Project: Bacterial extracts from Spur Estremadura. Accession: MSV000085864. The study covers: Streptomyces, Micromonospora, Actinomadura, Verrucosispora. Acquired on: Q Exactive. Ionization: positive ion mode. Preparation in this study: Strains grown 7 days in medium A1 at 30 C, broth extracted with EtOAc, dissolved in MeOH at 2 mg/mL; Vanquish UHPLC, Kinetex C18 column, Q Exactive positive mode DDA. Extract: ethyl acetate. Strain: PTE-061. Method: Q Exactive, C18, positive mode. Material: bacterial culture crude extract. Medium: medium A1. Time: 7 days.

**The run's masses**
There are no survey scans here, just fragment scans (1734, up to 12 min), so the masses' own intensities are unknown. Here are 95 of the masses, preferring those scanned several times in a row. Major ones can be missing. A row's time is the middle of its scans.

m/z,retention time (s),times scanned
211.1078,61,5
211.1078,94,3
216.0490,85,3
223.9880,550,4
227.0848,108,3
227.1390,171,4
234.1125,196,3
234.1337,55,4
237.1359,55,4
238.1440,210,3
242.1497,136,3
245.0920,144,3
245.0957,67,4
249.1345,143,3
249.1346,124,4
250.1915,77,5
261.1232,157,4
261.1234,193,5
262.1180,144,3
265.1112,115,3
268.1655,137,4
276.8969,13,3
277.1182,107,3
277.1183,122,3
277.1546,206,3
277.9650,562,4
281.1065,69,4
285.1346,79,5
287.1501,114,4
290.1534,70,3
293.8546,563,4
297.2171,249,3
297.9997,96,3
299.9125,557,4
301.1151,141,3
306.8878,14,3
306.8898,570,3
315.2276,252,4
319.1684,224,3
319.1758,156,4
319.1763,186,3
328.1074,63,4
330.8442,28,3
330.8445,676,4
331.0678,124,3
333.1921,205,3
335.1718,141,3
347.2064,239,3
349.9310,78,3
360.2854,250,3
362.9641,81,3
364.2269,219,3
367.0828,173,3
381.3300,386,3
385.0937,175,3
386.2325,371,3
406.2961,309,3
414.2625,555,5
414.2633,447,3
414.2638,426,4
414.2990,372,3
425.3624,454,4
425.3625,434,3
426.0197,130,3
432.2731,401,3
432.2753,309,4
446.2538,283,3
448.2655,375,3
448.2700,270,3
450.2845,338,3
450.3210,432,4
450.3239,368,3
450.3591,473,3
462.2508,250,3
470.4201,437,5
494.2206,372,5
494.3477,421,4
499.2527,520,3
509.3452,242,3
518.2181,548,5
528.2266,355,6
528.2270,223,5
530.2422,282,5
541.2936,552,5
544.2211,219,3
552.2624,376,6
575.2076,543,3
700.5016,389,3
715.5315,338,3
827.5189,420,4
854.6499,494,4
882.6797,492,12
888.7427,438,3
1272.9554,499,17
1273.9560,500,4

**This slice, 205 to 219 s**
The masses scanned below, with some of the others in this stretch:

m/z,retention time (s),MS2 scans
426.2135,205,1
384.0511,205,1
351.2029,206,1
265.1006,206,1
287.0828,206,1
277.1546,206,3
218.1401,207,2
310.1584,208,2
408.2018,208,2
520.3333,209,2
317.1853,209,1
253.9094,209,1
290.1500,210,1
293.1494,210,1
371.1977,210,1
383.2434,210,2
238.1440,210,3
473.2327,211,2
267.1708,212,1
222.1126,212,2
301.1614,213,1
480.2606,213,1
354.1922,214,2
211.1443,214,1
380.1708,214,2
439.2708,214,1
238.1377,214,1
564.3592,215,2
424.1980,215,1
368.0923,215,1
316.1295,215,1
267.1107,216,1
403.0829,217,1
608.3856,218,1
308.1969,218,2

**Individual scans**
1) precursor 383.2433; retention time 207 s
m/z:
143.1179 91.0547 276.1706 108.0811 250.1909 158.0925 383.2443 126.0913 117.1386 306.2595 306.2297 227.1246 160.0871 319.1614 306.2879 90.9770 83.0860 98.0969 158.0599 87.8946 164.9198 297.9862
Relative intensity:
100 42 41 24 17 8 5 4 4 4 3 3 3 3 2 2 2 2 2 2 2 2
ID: Likely 1-benzyl-3-[6-(benzylcarbamoylamino)hexyl]urea, O=C(NCCCCCCNC(=O)NCc1ccccc1)NCc1ccccc1 (C22H30N4O2, [M+H]+).
Chance of each structure for C22H30N4O2 [M+H]+: 1-benzyl-3-[6-(benzylcarbamoylamino)hexyl]urea, O=C(NCCCCCCNC(=O)NCc1ccccc1)NCc1ccccc1: 0.74 | other: 0.26
Peak formulas, by exact mass: 91.0547 C7H7+ benzyl/tropylium | 108.0811 C7H10N+ | 117.1386 C6H17N2+ | 126.0913 C7H12NO+ | 143.1179 C7H15N2O+ | 158.0925 C6H12N3O2+ | 250.1909 C14H24N3O+ | 276.1706 C15H22N3O2+ | 383.2443 C22H31N4O2+ (precursor)

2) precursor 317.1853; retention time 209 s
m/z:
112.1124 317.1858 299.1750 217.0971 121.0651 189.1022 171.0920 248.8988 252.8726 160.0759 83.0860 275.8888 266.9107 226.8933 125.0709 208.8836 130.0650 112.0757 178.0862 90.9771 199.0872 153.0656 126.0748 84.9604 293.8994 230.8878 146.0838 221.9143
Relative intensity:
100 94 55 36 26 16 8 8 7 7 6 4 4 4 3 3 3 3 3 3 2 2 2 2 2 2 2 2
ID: Tentative composition C18H25N2O3+.
Peak formulas, by exact mass: 83.0860 C6H11+ | 112.1124 C7H14N+ | 121.0651 C8H9O+ | 160.0759 C10H10NO+ | 171.0920 C11H11N2+ | 189.1022 C11H13N2O+ | 217.0971 C12H13N2O2+ | 299.1750 C18H23N2O2+ (H2O lost) | 317.1858 C18H25N2O3+ (precursor)

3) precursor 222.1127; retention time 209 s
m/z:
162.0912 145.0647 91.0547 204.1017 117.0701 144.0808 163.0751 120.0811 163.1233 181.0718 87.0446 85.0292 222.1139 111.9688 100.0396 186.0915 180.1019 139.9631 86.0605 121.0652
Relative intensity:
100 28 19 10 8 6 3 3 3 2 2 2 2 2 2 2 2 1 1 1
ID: Ion formula C12H16NO3+; adduct and structure open.
Peak formulas, by exact mass: 91.0547 C7H7+ | 117.0701 C9H9+ | 144.0808 C10H10N+ (C2H6O3 lost) | 145.0647 C10H9O+ (C2H7NO2 lost) | 162.0912 C10H12NO+ (C2H4O2 lost) | 204.1017 C12H14NO2+ (H2O lost) | 222.1139 C12H16NO3+ (precursor)

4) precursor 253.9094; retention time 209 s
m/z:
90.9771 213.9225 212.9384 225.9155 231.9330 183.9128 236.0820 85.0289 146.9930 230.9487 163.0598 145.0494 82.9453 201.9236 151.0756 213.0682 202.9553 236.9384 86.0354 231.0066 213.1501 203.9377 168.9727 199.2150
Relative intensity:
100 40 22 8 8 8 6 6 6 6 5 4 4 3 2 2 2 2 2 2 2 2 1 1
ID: Reads as inorganic or metal-containing ion.

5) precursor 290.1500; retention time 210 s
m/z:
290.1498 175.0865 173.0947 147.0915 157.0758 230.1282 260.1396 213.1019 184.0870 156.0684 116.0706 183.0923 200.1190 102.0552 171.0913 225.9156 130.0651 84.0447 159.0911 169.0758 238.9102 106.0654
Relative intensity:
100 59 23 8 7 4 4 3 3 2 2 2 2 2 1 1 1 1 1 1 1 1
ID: Likely formula C15H19N3O3 ([M+H]+, ion C15H20N3O3+).
Peak formulas, by exact mass: 147.0915 C9H11N2+ | 157.0758 C10H9N2+ | 173.0947 C10H11N3+• | 175.0865 C10H11N2O+ | 184.0870 C11H10N3+ | 213.1019 C13H13N2O+ (C2H7NO2 lost) | 230.1282 C13H16N3O+ (C2H4O2 lost) | 260.1396 C14H18N3O2+ (CH2O lost) | 290.1498 C15H20N3O3+ (precursor)

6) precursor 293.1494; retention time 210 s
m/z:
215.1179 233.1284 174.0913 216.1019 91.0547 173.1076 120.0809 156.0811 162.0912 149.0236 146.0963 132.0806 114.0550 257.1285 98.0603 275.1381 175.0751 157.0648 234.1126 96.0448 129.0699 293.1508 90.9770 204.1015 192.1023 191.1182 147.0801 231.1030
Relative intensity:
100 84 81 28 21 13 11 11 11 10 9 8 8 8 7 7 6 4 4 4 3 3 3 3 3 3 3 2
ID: Likely formula C15H20N2O4 ([M+H]+, ion C15H21N2O4+).
Peak formulas, by exact mass: 91.0547 C7H7+ | 98.0603 C5H8NO+ | 114.0550 C5H8NO2+ | 120.0809 C8H10N+ | 132.0806 C9H10N+ | 146.0963 C10H12N+ | 149.0236 C8H5O3+ | 156.0811 C11H10N+ | 157.0648 C11H9O+ | 162.0912 C10H12NO+ | 173.1076 C11H13N2+ | 174.0913 C11H12NO+ | 175.0751 C11H11O2+ | 215.1179 C13H15N2O+ (C2H6O3 lost) | 216.1019 C13H14NO2+ (C2H7NO2 lost) | 233.1284 C13H17N2O2+ (C2H4O2 lost) | 257.1285 C15H17N2O2+ (2 H2O lost) | 275.1381 C15H19N2O3+ (H2O lost) | 293.1508 C15H21N2O4+ (precursor)

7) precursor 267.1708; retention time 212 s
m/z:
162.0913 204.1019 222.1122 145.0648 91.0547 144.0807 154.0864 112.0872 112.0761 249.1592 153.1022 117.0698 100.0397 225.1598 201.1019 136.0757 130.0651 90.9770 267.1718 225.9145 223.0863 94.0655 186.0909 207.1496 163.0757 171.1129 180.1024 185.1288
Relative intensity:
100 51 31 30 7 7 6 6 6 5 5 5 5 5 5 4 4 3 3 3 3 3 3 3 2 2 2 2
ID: Tentative composition C14H23N2O3+.
Peak formulas, by exact mass: 91.0547 C7H7+ | 100.0397 C4H6NO2+ | 112.0761 C6H10NO+ | 117.0698 C9H9+ | 136.0757 C8H10NO+ | 144.0807 C10H10N+ | 145.0648 C10H9O+ | 153.1022 C8H13N2O+ | 154.0864 C8H12NO2+ | 162.0913 C10H12NO+ | 201.1019 C12H13N2O+ | 204.1019 C12H14NO2+ | 222.1122 C12H16NO3+ (C2H7N lost) | 225.1598 C12H21N2O2+ (C2H2O lost) | 249.1592 C14H21N2O2+ (H2O lost) | 267.1718 C14H23N2O3+ (precursor)

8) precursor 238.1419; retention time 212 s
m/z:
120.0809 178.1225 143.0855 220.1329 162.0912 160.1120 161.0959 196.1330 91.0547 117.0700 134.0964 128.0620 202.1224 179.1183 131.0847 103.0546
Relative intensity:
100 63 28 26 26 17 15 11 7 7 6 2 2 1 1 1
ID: Low-mass fragments fit 160.1120 C11H14N+, 134.0964 C9H12N+. Formula candidates: C11H21NNaO3+, score 0.15.

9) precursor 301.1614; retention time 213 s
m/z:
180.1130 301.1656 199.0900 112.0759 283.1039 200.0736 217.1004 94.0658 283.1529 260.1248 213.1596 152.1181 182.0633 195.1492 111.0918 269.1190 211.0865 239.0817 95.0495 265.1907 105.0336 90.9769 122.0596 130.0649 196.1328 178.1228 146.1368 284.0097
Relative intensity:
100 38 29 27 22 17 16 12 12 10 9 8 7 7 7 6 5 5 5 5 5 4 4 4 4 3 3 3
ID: Low-mass fragments fit 152.1181 C8H14N3+, 94.0658 C6H8N+.

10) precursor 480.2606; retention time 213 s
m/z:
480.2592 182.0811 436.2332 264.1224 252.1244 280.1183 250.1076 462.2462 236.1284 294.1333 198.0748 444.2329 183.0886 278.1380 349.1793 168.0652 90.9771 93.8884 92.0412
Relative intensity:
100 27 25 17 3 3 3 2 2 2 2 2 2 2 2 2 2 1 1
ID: Formula candidates: C25H38NO8+, score 0.63. Top candidate: [M+H]+ of C25H37NO8. If C25H38NO8+: assigned product ions: 436.2332 C23H34NO7+, 349.1793 C23H25O3+, 294.1333 C15H20NO5+, 280.1183 C14H18NO5+, 278.1380 C15H20NO4+, 264.1224 C14H18NO4+, 250.1076 C13H16NO4+, 236.1284 C13H18NO3+, 182.0811 C9H12NO3+, 168.0652 C8H10NO3+.

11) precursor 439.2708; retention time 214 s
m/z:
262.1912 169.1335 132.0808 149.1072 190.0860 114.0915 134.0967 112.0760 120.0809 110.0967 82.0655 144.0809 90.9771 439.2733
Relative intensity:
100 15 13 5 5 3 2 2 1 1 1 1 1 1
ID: Formula candidates: C25H35N4O3+, score 0.60. Top candidate: [M+H]+ of C25H34N4O3. If C25H35N4O3+: assigned product ions: 262.1912 C15H24N3O+, 190.0860 C11H12NO2+, 169.1335 C9H17N2O+, 149.1072 C9H13N2+, 132.0808 C9H10N+.

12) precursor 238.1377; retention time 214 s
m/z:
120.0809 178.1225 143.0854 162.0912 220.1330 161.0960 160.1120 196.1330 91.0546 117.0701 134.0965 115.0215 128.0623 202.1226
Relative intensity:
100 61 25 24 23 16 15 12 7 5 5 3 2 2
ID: Low-mass fragments fit 160.1120 C11H14N+, 120.0809 C8H10N+, 117.0701 C9H9+, 91.0546 C7H7+. Often a marker: 120.0809 (phenylalanine immonium); isomers are possible.

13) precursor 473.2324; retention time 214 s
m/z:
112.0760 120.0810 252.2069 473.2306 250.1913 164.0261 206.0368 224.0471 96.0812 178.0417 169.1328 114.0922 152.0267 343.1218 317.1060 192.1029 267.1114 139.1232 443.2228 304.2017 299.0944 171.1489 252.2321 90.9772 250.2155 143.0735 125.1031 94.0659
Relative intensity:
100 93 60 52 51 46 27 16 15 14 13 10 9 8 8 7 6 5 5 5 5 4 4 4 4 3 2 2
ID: Low-mass fragments fit 139.1232 C8H15N2+, 120.0810 C8H10N+, 112.0760 C6H10NO+, 96.0812 C6H10N+. Often a marker: 120.0810 (phenylalanine immonium); isomers are possible.

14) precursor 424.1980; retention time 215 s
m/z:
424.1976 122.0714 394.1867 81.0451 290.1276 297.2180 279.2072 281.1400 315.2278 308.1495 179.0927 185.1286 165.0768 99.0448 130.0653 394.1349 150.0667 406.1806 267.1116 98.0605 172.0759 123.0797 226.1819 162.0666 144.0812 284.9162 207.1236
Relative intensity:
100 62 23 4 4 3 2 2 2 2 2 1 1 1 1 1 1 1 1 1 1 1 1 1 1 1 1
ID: Tentative composition C22H26N5O4+.
Peak formulas, by exact mass: 81.0451 C4H5N2+ | 122.0714 C6H8N3+ | 394.1867 C21H24N5O3+ (CH2O lost) | 424.1976 C22H26N5O4+ (precursor)

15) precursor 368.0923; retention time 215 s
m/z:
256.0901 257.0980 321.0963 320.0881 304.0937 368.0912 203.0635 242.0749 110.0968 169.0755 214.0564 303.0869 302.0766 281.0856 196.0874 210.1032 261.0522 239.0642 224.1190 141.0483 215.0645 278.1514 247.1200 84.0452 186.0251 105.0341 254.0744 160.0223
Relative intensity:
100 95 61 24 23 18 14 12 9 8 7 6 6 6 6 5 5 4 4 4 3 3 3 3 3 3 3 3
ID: Mass differences fit CH4S to 320.0881. Low-mass fragments fit 110.0968 C7H12N+.

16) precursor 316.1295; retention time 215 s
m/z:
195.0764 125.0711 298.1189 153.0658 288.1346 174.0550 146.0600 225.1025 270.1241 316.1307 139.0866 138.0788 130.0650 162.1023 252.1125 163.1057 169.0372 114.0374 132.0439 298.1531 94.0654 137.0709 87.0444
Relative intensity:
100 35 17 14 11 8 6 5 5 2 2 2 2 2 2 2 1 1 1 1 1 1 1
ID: Likely formula C16H17N3O4 ([M+H]+, ion C16H18N3O4+).
Chance of each structure for C16H17N3O4 [M+H]+: Asperochramide D, O=C1NC(CC2(O)C(=O)Nc3ccccc32)C(=O)N2CCCC12: 0.08 | O=CNc1ccccc1C(=O)CC1NC(=O)C2CCCN2C1=O (in silico): 0.04 | other: 0.88
Peak formulas, by exact mass: 125.0711 C6H9N2O+ | 146.0600 C9H8NO+ | 153.0658 C7H9N2O2+ | 174.0550 C10H8NO2+ | 195.0764 C9H11N2O3+ | 225.1025 C14H13N2O+ (C2H5NO3 lost) | 270.1241 C15H16N3O2+ (CH2O2 lost) | 288.1346 C15H18N3O3+ (CO lost) | 298.1189 C16H16N3O3+ (H2O lost) | 316.1307 C16H18N3O4+ (precursor)

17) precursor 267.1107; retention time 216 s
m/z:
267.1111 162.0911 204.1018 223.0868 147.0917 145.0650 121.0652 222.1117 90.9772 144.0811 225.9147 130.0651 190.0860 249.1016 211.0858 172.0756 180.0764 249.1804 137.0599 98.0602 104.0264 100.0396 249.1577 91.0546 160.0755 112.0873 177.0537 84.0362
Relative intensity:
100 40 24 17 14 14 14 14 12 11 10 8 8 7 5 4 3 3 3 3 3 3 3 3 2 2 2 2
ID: Likely formula C14H16N2O2 ([M+Na]+, ion C14H16N2NaO2+). A better scan would help confirm this.
Peak formulas, by exact mass: 91.0546 C7H7+ | 98.0602 C5H8NO+ | 100.0396 C4H6NO2+ | 121.0652 C8H9O+ | 130.0651 C9H8N+ | 137.0599 C8H9O2+ | 144.0811 C10H10N+ | 145.0650 C10H9O+ | 147.0917 C9H11N2+ | 160.0755 C10H10NO+ | 162.0911 C10H12NO+ | 172.0756 C11H10NO+ (C3H6NNaO lost) | 190.0860 C11H12NO2+ (C3H4NNa lost) | 204.1018 C12H14NO2+ (C2H2NNa lost) | 211.0858 C13H11N2O+ | 267.1111 C14H16N2NaO2+ (precursor)

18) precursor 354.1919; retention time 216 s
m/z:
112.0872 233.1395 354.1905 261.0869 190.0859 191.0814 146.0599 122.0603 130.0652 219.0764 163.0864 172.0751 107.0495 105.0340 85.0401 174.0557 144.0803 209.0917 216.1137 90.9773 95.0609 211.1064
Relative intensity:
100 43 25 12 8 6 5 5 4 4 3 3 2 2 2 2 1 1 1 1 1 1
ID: Low-mass fragments fit 122.0603 C7H8NO+, 112.0872 C5H10N3+. Formula candidates: C19H24N5O2+, score 0.12.

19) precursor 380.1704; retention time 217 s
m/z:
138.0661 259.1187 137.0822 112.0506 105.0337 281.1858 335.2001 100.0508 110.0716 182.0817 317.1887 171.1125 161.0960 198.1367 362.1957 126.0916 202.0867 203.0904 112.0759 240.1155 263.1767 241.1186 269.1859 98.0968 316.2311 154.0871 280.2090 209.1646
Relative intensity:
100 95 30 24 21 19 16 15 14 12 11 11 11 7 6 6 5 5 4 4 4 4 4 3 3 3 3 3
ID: Low-mass fragments fit 138.0661 C6H8N3O+, 137.0822 C6H9N4+, 126.0916 C7H12NO+, 112.0506 C4H6N3O+, 110.0716 C5H8N3+, 100.0508 C3H6N3O+.

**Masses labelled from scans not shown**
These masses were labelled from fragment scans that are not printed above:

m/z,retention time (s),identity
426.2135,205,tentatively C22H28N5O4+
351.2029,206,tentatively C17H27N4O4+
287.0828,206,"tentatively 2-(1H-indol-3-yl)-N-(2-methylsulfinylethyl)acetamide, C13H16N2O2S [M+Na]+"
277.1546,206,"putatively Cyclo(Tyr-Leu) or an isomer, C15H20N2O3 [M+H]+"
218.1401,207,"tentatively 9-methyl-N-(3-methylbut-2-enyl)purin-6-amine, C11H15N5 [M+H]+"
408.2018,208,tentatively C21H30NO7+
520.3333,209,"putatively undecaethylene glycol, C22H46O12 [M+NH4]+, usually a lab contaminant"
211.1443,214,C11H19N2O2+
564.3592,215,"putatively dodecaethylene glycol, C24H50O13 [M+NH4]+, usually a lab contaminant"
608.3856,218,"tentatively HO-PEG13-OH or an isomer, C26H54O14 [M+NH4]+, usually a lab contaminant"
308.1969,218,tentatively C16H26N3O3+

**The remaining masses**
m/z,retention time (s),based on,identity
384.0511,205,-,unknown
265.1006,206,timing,probably [M+H]+ of the molecule that gives 287.0828 (C13H16N2O2S)
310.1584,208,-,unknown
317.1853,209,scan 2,tentatively C18H25N2O3+
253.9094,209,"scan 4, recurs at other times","probably an inorganic or metal-containing ion (perhaps background, or a peak's tail)"
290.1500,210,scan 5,probably C15H19N3O3 [M+H]+
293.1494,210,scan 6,probably C15H20N2O4 [M+H]+
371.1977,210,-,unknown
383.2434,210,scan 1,"likely 1-benzyl-3-[6-(benzylcarbamoylamino)hexyl]urea, C22H30N4O2 [M+H]+, usually a lab contaminant"
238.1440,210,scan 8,unknown
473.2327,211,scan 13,unknown
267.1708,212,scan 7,tentatively C14H23N2O3+
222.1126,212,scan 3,C12H16NO3+
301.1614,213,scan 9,unknown
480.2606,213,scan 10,unknown
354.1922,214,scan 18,unknown
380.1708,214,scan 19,unknown
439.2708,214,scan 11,unknown
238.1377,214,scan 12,unknown
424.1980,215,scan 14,tentatively C22H26N5O4+
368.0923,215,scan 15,unknown
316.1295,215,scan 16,probably C16H17N3O4 [M+H]+
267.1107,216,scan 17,probably C14H16N2O2 [M+Na]+
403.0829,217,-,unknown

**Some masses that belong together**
- At 206 s, 2 masses probably come from one molecule, tentatively 2-(1H-indol-3-yl)-N-(2-methylsulfinylethyl)acetamide (C13H16N2O2S): 287.0828 [M+Na]+ and 265.1006 [M+H]+.